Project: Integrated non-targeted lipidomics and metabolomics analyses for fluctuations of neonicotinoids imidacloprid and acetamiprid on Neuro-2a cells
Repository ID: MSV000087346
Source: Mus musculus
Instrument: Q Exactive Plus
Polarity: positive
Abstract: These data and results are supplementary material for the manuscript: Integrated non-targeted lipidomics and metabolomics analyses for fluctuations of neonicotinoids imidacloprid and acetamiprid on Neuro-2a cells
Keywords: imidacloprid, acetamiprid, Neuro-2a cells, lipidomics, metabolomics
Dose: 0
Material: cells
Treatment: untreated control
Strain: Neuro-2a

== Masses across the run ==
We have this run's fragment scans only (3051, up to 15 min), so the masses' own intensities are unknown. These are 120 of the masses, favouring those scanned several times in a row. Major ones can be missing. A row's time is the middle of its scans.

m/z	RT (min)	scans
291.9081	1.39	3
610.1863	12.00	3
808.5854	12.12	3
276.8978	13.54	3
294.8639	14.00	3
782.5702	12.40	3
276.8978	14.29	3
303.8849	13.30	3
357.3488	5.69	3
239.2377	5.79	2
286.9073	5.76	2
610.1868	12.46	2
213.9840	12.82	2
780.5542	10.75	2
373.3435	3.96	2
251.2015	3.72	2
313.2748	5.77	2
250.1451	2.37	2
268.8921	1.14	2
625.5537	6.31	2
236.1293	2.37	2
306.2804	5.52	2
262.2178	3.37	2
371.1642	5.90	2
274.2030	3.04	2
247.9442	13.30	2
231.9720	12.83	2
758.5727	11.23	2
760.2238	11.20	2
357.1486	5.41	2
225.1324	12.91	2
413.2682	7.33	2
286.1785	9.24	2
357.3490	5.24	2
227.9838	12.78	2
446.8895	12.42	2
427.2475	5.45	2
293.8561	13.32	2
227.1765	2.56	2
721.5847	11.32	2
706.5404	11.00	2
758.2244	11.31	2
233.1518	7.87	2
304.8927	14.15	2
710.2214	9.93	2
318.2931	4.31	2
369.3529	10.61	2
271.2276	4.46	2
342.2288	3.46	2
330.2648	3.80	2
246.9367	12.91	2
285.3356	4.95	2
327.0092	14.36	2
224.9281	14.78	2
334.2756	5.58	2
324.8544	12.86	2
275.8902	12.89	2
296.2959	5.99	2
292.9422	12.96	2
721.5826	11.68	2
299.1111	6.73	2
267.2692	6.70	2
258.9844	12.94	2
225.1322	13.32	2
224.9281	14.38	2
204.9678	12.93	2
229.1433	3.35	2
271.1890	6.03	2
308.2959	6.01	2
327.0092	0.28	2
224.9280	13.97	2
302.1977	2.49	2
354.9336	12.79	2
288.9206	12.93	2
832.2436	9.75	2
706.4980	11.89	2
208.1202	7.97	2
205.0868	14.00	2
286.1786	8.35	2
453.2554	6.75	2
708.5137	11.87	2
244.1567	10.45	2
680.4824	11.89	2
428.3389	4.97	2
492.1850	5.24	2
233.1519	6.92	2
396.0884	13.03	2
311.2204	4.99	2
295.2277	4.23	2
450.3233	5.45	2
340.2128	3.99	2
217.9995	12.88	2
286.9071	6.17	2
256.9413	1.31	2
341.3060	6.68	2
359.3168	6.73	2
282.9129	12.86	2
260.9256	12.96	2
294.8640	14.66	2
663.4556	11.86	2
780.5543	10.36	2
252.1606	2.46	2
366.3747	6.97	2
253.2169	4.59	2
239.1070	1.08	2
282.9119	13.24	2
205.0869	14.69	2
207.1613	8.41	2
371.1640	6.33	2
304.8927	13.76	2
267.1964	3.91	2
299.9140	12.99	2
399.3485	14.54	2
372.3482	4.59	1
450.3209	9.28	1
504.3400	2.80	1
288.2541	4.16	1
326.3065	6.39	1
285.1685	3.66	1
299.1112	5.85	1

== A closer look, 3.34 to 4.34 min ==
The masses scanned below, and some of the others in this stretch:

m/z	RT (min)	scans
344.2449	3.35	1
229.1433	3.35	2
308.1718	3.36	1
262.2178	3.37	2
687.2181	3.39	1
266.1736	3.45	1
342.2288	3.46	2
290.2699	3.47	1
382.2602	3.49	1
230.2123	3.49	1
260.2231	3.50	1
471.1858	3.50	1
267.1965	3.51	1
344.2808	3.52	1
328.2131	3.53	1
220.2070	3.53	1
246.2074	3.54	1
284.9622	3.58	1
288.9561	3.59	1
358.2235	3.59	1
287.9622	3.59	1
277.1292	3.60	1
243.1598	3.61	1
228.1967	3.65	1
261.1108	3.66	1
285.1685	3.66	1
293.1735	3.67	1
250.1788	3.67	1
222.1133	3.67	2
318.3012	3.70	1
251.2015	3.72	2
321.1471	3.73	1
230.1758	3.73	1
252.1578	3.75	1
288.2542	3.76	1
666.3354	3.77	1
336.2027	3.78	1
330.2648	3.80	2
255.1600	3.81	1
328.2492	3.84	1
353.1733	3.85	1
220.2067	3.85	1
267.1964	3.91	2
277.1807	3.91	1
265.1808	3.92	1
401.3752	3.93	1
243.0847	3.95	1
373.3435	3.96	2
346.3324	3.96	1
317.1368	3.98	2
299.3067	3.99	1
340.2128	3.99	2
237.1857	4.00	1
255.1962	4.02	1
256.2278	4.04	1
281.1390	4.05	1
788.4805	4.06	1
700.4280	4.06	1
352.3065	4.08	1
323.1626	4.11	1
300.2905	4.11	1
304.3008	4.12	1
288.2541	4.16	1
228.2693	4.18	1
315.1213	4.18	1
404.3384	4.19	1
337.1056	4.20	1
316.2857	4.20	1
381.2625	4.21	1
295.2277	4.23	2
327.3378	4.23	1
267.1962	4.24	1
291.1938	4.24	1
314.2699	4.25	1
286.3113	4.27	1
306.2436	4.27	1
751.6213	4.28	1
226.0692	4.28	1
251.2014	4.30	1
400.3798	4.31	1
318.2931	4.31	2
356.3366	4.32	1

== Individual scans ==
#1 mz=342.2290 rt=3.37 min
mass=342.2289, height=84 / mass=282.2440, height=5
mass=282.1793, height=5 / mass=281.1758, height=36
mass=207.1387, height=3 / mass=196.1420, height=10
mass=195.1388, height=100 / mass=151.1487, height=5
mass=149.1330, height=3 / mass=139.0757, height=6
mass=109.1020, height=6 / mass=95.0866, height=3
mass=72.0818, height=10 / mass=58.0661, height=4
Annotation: Ion formula probably C18H32NO5+. This scan alone may not settle the call.
Assigned peaks:
- 72.0818: C4H10N+
- 109.1020: C8H13+
- 139.0757: C8H11O2+
- 151.1487: C11H19+
- 195.1388: C12H19O2+
- 281.1758: C16H25O4+ (C2H7NO lost)
- 342.2289: precursor

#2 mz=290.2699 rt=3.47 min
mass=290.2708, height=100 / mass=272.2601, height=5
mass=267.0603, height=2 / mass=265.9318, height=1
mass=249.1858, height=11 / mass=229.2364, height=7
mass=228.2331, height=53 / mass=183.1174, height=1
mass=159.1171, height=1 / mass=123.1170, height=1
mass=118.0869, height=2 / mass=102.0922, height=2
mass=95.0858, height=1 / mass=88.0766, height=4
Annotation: Ion C16H36NO3+, likely [M+H]+ of C16H35NO3; structure open.
Assigned peaks:
- 88.0766: C4H10NO+
- 102.0922: C5H12NO+
- 118.0869: C5H12NO2+
- 228.2331: C14H30NO+ (C2H6O2 lost)
- 272.2601: C16H34NO2+ (H2O lost)
- 290.2708: precursor
Chance of each structure for C16H35NO3 [M+H]+:
- N,N-bis(2-hydroxyethyl)dodecan-1-amine oxide, CCCCCCCCCCCC[N+]([O-])(CCO)CCO (0.23)
- 2-[decyl-[2-(2-hydroxyethoxy)ethyl]amino]ethanol, CCCCCCCCCCN(CCO)CCOCCO (0.21)
- 1-[bis(2-hydroxyethyl)amino]dodecan-2-ol, CCCCCCCCCCC(O)CN(CCO)CCO (0.05)
- other (0.51)

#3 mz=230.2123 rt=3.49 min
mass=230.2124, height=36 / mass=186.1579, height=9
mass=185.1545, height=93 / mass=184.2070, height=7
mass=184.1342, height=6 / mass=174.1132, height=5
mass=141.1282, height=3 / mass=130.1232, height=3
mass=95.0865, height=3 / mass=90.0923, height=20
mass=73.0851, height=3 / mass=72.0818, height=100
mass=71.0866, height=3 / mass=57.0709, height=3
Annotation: Ion C13H28NO2+, likely [M+H]+ of C13H27NO2; structure open.
Assigned peaks:
- 72.0818: C4H10N+
- 90.0923: C4H12NO+
- 184.2070: C12H26N+ (CH2O2 lost)
- 185.1545: C11H21O2+ (C2H7N lost)
- 230.2124: precursor

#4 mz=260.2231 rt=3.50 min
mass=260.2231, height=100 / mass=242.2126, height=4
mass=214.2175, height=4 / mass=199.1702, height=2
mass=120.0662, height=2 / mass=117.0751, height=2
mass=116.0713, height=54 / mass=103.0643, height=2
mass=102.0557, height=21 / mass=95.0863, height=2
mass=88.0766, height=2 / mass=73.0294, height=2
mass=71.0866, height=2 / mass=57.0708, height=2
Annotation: Ion C14H30NO3+, likely [M+H]+ of C14H29NO3; structure open.
Assigned peaks:
- 102.0557: C4H8NO2+
- 116.0713: C5H10NO2+
- 120.0662: C4H10NO3+
- 214.2175: C13H28NO+ (CH2O2 lost)
- 242.2126: C14H28NO2+ (H2O lost)
- 260.2231: precursor

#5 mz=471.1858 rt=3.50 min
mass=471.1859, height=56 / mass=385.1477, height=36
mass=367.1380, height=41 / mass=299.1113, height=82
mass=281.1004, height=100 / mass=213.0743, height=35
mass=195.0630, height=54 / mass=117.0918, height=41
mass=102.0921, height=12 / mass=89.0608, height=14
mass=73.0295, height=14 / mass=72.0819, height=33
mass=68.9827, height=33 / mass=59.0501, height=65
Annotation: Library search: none. No confident formula. Low-mass fragments fit 117.0918 C6H13O2+, 102.0921 C5H12NO+, 89.0608 C4H9O2+, 73.0295 C3H5O2+, 59.0501 C3H7O+.

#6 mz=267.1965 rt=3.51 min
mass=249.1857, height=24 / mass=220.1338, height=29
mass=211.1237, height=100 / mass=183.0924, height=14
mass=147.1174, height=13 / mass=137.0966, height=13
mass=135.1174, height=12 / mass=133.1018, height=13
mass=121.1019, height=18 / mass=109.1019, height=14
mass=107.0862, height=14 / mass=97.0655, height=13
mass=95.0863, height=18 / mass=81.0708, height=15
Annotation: Ion C16H27O3+, likely [M+H]+ of C16H26O3; structure open.
Assigned peaks:
- 81.0708: C6H9+
- 95.0863: C7H11+
- 97.0655: C6H9O+
- 107.0862: C8H11+
- 109.1019: C8H13+
- 121.1019: C9H13+
- 133.1018: C10H13+
- 135.1174: C10H15+
- 137.0966: C9H13O+
- 147.1174: C11H15+
- 249.1857: C16H25O2+ (H2O lost)

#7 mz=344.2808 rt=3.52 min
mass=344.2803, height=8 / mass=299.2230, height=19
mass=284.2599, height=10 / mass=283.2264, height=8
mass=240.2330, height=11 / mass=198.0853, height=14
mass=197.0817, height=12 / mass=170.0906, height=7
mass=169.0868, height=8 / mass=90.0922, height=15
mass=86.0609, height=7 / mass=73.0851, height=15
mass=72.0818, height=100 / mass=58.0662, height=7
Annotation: Ion formula C19H38NO4+; adduct and structure open.
Assigned peaks:
- 58.0662: C3H8N+
- 72.0818: C4H10N+
- 86.0609: C4H8NO+
- 90.0922: C4H12NO+
- 169.0868: C9H13O3+
- 240.2330: C15H30NO+
- 284.2599: C17H34NO2+ (C2H4O2 lost)
- 299.2230: C17H31O4+ (C2H7N lost)
- 344.2803: precursor

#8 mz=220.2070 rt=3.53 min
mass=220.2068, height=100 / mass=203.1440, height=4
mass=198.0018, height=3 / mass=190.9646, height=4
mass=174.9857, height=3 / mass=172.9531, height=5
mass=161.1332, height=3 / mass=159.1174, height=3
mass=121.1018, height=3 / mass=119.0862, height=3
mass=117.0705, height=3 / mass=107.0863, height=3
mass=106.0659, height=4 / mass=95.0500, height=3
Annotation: Ion formula probably C15H26N+.

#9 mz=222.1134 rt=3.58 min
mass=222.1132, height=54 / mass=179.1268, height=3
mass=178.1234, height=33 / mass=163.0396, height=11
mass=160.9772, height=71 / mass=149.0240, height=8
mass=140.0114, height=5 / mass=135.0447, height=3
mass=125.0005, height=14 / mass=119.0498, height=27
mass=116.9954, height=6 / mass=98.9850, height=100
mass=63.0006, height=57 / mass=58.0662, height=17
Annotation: Ion formula probably C12H16NO3+. Some main peaks are unassigned, so the spectrum may be mixed.

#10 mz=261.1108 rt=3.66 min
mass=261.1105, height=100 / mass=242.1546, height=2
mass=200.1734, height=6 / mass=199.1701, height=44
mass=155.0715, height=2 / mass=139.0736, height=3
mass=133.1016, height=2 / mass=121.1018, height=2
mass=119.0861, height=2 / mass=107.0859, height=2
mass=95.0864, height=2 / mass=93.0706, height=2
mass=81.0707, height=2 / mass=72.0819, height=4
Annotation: Ion formula probably C13H18NaO4+. The call may need more than this one scan.

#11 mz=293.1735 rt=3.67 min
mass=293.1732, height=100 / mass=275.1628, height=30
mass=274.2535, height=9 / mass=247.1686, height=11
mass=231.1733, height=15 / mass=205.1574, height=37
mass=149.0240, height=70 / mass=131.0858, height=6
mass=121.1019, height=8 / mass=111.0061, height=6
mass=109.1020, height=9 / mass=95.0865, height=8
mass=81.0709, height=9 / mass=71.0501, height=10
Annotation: Ion formula probably C15H26NaO4+.
Assigned peaks:
- 71.0501: C4H7O+
- 81.0709: C6H9+
- 95.0865: C7H11+
- 109.1020: C8H13+
- 111.0061: C3H4NaO3+
- 121.1019: C9H13+
- 131.0858: C10H11+
- 205.1574: C12H22NaO+ (C3H4O3 lost)
- 231.1733: C14H24NaO+ (CH2O3 lost)
- 247.1686: C14H24NaO2+ (CH2O2 lost)
- 275.1628: C15H24NaO3+ (H2O lost)
- 293.1732: precursor

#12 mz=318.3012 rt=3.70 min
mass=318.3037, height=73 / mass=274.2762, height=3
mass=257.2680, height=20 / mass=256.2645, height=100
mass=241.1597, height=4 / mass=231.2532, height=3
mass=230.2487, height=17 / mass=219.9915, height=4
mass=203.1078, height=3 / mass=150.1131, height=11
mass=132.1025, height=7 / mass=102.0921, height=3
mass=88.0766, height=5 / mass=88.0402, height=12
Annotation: Ion C18H40NO3+, likely [M+H]+ of C18H39NO3; structure open.
Assigned peaks:
- 88.0402: C3H6NO2+
- 88.0766: C4H10NO+
- 132.1025: C6H14NO2+
- 150.1131: C6H16NO3+
- 230.2487: C14H32NO+ (C4H8O2 lost)
- 256.2645: C16H34NO+ (C2H6O2 lost)
- 318.3037: precursor

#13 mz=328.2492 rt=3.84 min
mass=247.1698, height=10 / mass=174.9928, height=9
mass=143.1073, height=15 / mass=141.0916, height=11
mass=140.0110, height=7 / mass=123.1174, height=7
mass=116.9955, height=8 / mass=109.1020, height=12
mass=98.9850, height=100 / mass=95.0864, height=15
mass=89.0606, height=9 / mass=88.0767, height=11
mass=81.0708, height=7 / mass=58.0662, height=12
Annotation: Ion C18H34NO4+, likely [M+NH4]+ of C18H30O4; structure open.

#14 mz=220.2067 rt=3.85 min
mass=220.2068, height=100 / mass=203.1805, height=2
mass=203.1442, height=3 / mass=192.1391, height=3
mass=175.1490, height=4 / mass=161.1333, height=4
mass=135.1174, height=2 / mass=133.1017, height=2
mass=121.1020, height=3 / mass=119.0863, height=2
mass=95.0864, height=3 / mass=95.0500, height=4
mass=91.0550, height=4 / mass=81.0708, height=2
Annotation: Ion formula C15H26N+; adduct and structure open.
Assigned peaks:
- 81.0708: C6H9+
- 91.0550: C7H7+
- 95.0864: C7H11+
- 119.0863: C9H11+
- 121.1020: C9H13+ (C6H13N lost)
- 133.1017: C10H13+ (C5H13N lost)
- 135.1174: C10H15+ (C5H11N lost)
- 161.1333: C12H17+ (C3H9N lost)
- 175.1490: C13H19+ (C2H7N lost)
- 203.1805: C15H23+ (NH3 lost)
- 220.2068: precursor

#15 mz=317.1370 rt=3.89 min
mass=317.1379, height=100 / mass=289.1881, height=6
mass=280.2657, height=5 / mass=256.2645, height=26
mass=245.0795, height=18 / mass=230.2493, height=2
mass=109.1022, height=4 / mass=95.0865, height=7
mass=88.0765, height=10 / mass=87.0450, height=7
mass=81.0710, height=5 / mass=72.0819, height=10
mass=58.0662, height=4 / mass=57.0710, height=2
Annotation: Ion formula probably C16H22NaO5+.

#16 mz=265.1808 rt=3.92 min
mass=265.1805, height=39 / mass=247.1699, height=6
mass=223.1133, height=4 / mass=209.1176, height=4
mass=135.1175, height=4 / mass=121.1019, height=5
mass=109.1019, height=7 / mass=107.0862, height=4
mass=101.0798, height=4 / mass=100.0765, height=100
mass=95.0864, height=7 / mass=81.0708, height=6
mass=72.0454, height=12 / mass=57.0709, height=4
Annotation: Ion formula probably C16H25O3+. Some main peaks are unassigned, so the spectrum may be mixed.

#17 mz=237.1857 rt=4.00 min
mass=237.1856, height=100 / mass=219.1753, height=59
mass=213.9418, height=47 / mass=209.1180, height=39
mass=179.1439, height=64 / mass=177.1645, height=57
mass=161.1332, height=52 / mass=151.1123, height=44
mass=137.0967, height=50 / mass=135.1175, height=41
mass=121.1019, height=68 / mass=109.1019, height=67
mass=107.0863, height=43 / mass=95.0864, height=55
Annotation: Ion formula C15H25O2+; adduct and structure open. Class: Prenol lipids.
Assigned peaks:
- 95.0864: C7H11+
- 107.0863: C8H11+
- 109.1019: C8H13+
- 121.1019: C9H13+
- 135.1175: C10H15+
- 137.0967: C9H13O+
- 151.1123: C10H15O+ (C5H10O lost)
- 161.1332: C12H17+ (C3H8O2 lost)
- 177.1645: C13H21+ (C2H4O2 lost)
- 179.1439: C12H19O+ (C3H6O lost)
- 219.1753: C15H23O+ (H2O lost)
- 237.1856: precursor

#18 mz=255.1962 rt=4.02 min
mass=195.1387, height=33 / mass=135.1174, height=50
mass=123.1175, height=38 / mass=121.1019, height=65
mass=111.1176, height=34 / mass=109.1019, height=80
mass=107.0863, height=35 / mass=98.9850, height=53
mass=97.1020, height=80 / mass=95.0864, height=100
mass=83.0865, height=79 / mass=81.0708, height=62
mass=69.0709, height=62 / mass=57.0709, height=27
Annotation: Ion formula C15H27O3+; adduct and structure open.
Assigned peaks:
- 57.0709: C4H9+
- 69.0709: C5H9+
- 81.0708: C6H9+
- 83.0865: C6H11+
- 95.0864: C7H11+
- 97.1020: C7H13+
- 107.0863: C8H11+
- 109.1019: C8H13+
- 111.1176: C8H15+
- 121.1019: C9H13+
- 123.1175: C9H15+
- 135.1174: C10H15+
- 195.1387: C12H19O2+ (C3H8O lost)

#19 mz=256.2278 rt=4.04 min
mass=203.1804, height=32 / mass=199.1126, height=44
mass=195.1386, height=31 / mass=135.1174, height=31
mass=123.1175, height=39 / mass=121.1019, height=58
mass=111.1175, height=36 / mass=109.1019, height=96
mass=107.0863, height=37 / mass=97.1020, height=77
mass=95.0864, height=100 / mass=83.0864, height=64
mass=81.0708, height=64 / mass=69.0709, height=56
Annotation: Ion formula C15H30NO2+; adduct and structure open.
Assigned peaks:
- 69.0709: C5H9+
- 81.0708: C6H9+
- 83.0864: C6H11+
- 95.0864: C7H11+
- 97.1020: C7H13+
- 107.0863: C8H11+
- 109.1019: C8H13+
- 111.1175: C8H15+
- 121.1019: C9H13+
- 123.1175: C9H15+
- 135.1174: C10H15+
- 203.1804: C15H23+ (2 H2O + NH3 lost)

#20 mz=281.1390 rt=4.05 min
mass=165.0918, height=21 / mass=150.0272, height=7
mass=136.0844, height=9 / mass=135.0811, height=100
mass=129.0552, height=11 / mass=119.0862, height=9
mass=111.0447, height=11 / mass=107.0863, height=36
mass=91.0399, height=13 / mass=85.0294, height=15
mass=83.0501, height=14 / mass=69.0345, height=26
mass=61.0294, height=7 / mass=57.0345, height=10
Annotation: Ion formula C15H21O5+; adduct and structure open.
Assigned peaks:
- 57.0345: C3H5O+
- 61.0294: C2H5O2+
- 69.0345: C4H5O+
- 83.0501: C5H7O+
- 85.0294: C4H5O2+
- 91.0399: C3H7O3+
- 107.0863: C8H11+
- 111.0447: C6H7O2+
- 119.0862: C9H11+
- 129.0552: C6H9O3+
- 135.0811: C9H11O+
- 165.0918: C10H13O2+
Chance of each structure for C15H22O6 [M+H-H2O]+:
- Cc1ccc(C2OC(CO)C(O)C(C(O)CO)O2)cc1C (0.27)
- Cc1ccc(C2OCC(O)C(C(O)C(O)CO)O2)cc1C (0.09)
- Cc1ccc(C2OCC(O)C(C(O)C(O)CO)O2)c(C)c1 (0.07)
- other (0.57)

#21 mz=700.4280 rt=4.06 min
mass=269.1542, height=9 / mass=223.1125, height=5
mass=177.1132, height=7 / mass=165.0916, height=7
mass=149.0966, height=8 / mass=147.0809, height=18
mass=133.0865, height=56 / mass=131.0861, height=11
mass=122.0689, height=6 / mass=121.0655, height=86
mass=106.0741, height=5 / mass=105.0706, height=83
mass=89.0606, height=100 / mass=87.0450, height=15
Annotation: Ion C36H62NO12+, likely [M+NH4]+ of C36H58O12; structure open.
Assigned peaks:
- 87.0450: C4H7O2+
- 89.0606: C4H9O2+
- 105.0706: C8H9+
- 121.0655: C8H9O+
- 131.0861: C10H11+
- 133.0865: C6H13O3+
- 147.0809: C10H11O+
- 149.0966: C10H13O+
- 165.0916: C10H13O2+
- 177.1132: C8H17O4+
- 223.1125: C16H15O+

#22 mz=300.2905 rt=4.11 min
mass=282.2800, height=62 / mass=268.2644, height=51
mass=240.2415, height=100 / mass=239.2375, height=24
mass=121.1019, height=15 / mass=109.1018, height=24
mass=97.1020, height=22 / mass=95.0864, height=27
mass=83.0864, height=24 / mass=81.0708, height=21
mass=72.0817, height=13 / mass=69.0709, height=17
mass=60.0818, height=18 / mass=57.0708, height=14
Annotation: Ion formula C18H38NO2+; adduct and structure open.
Assigned peaks:
- 57.0708: C4H9+
- 69.0709: C5H9+
- 81.0708: C6H9+
- 83.0864: C6H11+
- 95.0864: C7H11+
- 97.1020: C7H13+
- 109.1018: C8H13+
- 121.1019: C9H13+
- 239.2375: C16H31O+ (C2H7NO lost)
- 268.2644: C17H34NO+ (CH4O lost)
- 282.2800: C18H36NO+ (H2O lost)

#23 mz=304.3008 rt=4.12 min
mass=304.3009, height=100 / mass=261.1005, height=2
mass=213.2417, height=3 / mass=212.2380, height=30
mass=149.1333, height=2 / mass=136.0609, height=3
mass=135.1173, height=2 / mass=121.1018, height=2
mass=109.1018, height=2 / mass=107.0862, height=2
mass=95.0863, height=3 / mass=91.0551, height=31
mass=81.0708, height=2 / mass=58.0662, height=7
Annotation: [M]+ of C21H38N; probably Benzododecinium, CCCCCCCCCCCC[N+](C)(C)Cc1ccccc1 or a near isomer. Class: Benzene and substituted derivatives.
Assigned peaks:
- 58.0662: C3H8N+
- 81.0708: C6H9+
- 91.0551: C7H7+
- 95.0863: C7H11+
- 107.0862: C8H11+
- 109.1018: C8H13+
- 121.1018: C9H13+
- 135.1173: C10H15+
- 149.1333: C11H17+
- 212.2380: C14H30N+ (C7H8 lost)
- 304.3009: precursor

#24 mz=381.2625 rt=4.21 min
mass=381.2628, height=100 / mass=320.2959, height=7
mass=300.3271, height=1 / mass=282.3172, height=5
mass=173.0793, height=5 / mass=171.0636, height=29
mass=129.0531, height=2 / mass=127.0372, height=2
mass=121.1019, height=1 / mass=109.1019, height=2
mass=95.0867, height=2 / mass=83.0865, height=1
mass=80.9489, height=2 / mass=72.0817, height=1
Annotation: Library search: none. No confident formula. Low-mass fragments fit 109.1019 C8H13+, 95.0867 C7H11+.

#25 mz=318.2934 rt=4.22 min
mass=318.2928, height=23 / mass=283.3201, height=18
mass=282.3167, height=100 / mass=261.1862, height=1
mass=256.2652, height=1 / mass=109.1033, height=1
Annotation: Ion C19H41ClN+, likely [M+H]+ of C19H40ClN; structure open. Class: Organonitrogen compounds.
Assigned peaks:
- 282.3167: C19H40N+ (HCl lost)
- 318.2928: precursor

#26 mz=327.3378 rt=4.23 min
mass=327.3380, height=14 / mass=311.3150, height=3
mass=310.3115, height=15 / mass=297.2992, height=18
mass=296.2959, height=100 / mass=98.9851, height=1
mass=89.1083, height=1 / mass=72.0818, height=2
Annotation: Ion C20H43N2O+, likely [M+H]+ of C20H42N2O; structure open.
Assigned peaks:
- 296.2959: C19H38NO+ (CH5N lost)
- 310.3115: C20H40NO+ (NH3 lost)
- 327.3380: precursor
Chance of each structure for C20H42N2O [M+H]+:
- N-[3-(methylamino)propyl]hexadecanamide, CCCCCCCCCCCCCCCC(=O)NCCCNC (0.29)
- other (0.71)

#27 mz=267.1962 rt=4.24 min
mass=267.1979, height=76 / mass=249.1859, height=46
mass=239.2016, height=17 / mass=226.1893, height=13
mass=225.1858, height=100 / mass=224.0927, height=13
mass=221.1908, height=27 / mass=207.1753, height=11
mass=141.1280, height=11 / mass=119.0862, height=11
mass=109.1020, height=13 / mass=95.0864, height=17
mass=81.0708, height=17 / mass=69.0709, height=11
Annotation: Ion formula C16H27O3+; adduct and structure open.
Assigned peaks:
- 69.0709: C5H9+
- 81.0708: C6H9+
- 95.0864: C7H11+
- 109.1020: C8H13+
- 119.0862: C9H11+
- 141.1280: C9H17O+
- 207.1753: C14H23O+ (C2H4O2 lost)
- 221.1908: C15H25O+ (CH2O2 lost)
- 225.1858: C14H25O2+ (C2H2O lost)
- 239.2016: C15H27O2+ (CO lost)
- 249.1859: C16H25O2+ (H2O lost)
- 267.1979: precursor

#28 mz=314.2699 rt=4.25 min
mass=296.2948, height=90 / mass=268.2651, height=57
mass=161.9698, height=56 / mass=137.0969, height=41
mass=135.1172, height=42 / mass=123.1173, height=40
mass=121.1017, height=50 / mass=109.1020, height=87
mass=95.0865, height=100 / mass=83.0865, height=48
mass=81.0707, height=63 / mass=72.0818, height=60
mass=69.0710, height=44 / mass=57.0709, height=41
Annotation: Ion formula C18H36NO3+; adduct and structure open.
Assigned peaks:
- 57.0709: C4H9+
- 69.0710: C5H9+
- 81.0707: C6H9+
- 83.0865: C6H11+
- 95.0865: C7H11+
- 109.1020: C8H13+
- 121.1017: C9H13+
- 123.1173: C9H15+
- 135.1172: C10H15+
- 137.0969: C9H13O+
- 268.2651: C17H34NO+ (CH2O2 lost)

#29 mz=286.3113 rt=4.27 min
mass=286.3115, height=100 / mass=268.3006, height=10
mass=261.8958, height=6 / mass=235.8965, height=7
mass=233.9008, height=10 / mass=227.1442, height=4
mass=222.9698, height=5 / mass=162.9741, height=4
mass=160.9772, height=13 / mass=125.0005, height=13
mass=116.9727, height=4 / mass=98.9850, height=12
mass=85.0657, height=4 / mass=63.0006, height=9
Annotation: Ion formula probably C18H40NO+.

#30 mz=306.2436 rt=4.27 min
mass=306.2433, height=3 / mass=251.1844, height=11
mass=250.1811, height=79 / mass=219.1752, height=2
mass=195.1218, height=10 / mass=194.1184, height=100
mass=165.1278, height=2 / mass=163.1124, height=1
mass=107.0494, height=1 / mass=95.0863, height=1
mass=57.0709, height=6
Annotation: Ion formula C19H32NO2+; adduct and structure open. Class: Benzene and substituted derivatives.
Assigned peaks:
- 57.0709: C4H9+
- 194.1184: C11H16NO2+
- 250.1811: C15H24NO2+ (C4H8 lost)
- 306.2433: precursor

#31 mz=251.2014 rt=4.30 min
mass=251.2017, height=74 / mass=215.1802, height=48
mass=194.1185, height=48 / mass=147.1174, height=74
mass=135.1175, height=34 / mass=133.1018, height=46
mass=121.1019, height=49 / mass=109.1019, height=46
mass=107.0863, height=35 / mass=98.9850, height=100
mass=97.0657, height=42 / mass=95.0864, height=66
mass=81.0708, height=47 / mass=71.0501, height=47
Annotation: Ion formula C16H27O2+; adduct and structure open.
Assigned peaks:
- 71.0501: C4H7O+
- 81.0708: C6H9+
- 95.0864: C7H11+
- 97.0657: C6H9O+
- 107.0863: C8H11+
- 109.1019: C8H13+
- 121.1019: C9H13+
- 133.1018: C10H13+
- 135.1175: C10H15+
- 147.1174: C11H15+
- 215.1802: C16H23+ (2 H2O lost)
- 251.2017: precursor

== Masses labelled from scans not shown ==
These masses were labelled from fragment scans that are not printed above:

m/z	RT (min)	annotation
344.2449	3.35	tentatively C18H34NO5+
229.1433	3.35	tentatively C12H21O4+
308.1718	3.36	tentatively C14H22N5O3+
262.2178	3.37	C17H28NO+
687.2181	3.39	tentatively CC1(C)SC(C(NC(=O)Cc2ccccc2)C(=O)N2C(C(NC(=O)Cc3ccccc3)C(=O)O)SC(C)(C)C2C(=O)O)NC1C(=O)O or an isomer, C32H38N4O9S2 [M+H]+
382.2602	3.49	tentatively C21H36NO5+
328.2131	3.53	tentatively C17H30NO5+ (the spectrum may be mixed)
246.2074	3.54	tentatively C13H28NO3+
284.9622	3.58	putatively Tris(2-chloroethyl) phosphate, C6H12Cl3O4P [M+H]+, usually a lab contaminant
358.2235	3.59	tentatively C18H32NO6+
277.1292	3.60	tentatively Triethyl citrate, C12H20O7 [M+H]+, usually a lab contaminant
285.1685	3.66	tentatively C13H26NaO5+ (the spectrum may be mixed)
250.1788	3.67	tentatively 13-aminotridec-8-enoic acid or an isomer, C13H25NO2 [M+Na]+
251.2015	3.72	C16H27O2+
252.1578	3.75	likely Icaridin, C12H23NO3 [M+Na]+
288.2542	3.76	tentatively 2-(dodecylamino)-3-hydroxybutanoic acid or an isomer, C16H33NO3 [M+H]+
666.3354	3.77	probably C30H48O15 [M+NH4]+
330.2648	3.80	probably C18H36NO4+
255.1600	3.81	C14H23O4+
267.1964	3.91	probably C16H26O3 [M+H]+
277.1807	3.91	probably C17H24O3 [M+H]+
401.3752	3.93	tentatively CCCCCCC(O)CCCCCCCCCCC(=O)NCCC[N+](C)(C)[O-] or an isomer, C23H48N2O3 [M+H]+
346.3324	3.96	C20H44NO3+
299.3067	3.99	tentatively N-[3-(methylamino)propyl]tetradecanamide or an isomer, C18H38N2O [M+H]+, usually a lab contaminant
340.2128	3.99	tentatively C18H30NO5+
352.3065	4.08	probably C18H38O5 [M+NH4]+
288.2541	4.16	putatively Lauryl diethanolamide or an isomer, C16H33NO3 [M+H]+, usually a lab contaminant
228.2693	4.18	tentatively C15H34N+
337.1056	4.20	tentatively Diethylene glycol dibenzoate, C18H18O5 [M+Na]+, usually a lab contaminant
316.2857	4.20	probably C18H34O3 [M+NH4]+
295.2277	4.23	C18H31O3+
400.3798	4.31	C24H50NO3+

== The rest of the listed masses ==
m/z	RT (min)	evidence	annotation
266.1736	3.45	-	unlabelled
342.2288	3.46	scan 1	tentatively C18H32NO5+
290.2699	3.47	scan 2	probably C16H35NO3 [M+H]+
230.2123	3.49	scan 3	probably C13H27NO2 [M+H]+
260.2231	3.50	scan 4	probably C14H29NO3 [M+H]+
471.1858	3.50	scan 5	unlabelled
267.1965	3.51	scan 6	probably C16H26O3 [M+H]+
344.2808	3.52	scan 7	C19H38NO4+
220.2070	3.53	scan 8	tentatively C15H26N+
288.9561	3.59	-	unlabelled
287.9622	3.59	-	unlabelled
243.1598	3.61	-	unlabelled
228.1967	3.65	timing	probably [M+H]+ of the molecule that gives 250.1788 (tentatively 13-aminotridec-8-enoic acid or an isomer)
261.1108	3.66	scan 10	tentatively C13H18NaO4+
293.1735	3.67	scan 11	tentatively C15H26NaO4+
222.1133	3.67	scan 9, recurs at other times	tentatively C12H16NO3+ (the spectrum may be mixed) (perhaps background, or a peak's tail)
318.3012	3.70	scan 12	probably C18H39NO3 [M+H]+
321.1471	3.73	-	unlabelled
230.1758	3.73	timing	probably [M+H]+ of the molecule that gives 252.1578 (likely Icaridin)
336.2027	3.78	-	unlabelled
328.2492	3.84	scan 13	probably C18H30O4 [M+NH4]+
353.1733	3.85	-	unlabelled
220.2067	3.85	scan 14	C15H26N+
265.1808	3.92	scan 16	tentatively C16H25O3+ (the spectrum may be mixed)
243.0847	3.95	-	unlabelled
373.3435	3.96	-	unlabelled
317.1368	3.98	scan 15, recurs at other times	tentatively C16H22NaO5+ (perhaps background, or a peak's tail)
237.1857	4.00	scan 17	C15H25O2+
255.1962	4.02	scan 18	C15H27O3+
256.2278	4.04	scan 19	C15H30NO2+
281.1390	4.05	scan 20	C15H21O5+
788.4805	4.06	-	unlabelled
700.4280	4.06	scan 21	probably C36H58O12 [M+NH4]+
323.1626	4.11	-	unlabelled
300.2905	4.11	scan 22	C18H38NO2+
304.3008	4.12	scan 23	likely Benzododecinium or an isomer, C21H38N [M]+, usually a lab contaminant
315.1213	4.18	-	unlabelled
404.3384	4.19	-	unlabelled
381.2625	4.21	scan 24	unlabelled
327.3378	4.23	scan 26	probably C20H42N2O [M+H]+
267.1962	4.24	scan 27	C16H27O3+
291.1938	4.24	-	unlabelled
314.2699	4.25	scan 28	C18H36NO3+
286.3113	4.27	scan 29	tentatively C18H40NO+
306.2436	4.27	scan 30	C19H32NO2+
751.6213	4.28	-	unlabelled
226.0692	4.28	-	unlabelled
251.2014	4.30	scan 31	C16H27O2+
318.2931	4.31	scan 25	probably C19H40ClN [M+H]+
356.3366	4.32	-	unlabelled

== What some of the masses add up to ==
- At 3.67 min, 2 masses probably come from one molecule, tentatively 13-aminotridec-8-enoic acid or an isomer (C13H25NO2): 250.1788 [M+Na]+ and 228.1967 [M+H]+.
- At 3.75 min, 2 masses probably come from one molecule, likely Icaridin (C12H23NO3): 252.1578 [M+Na]+ and 230.1758 [M+H]+.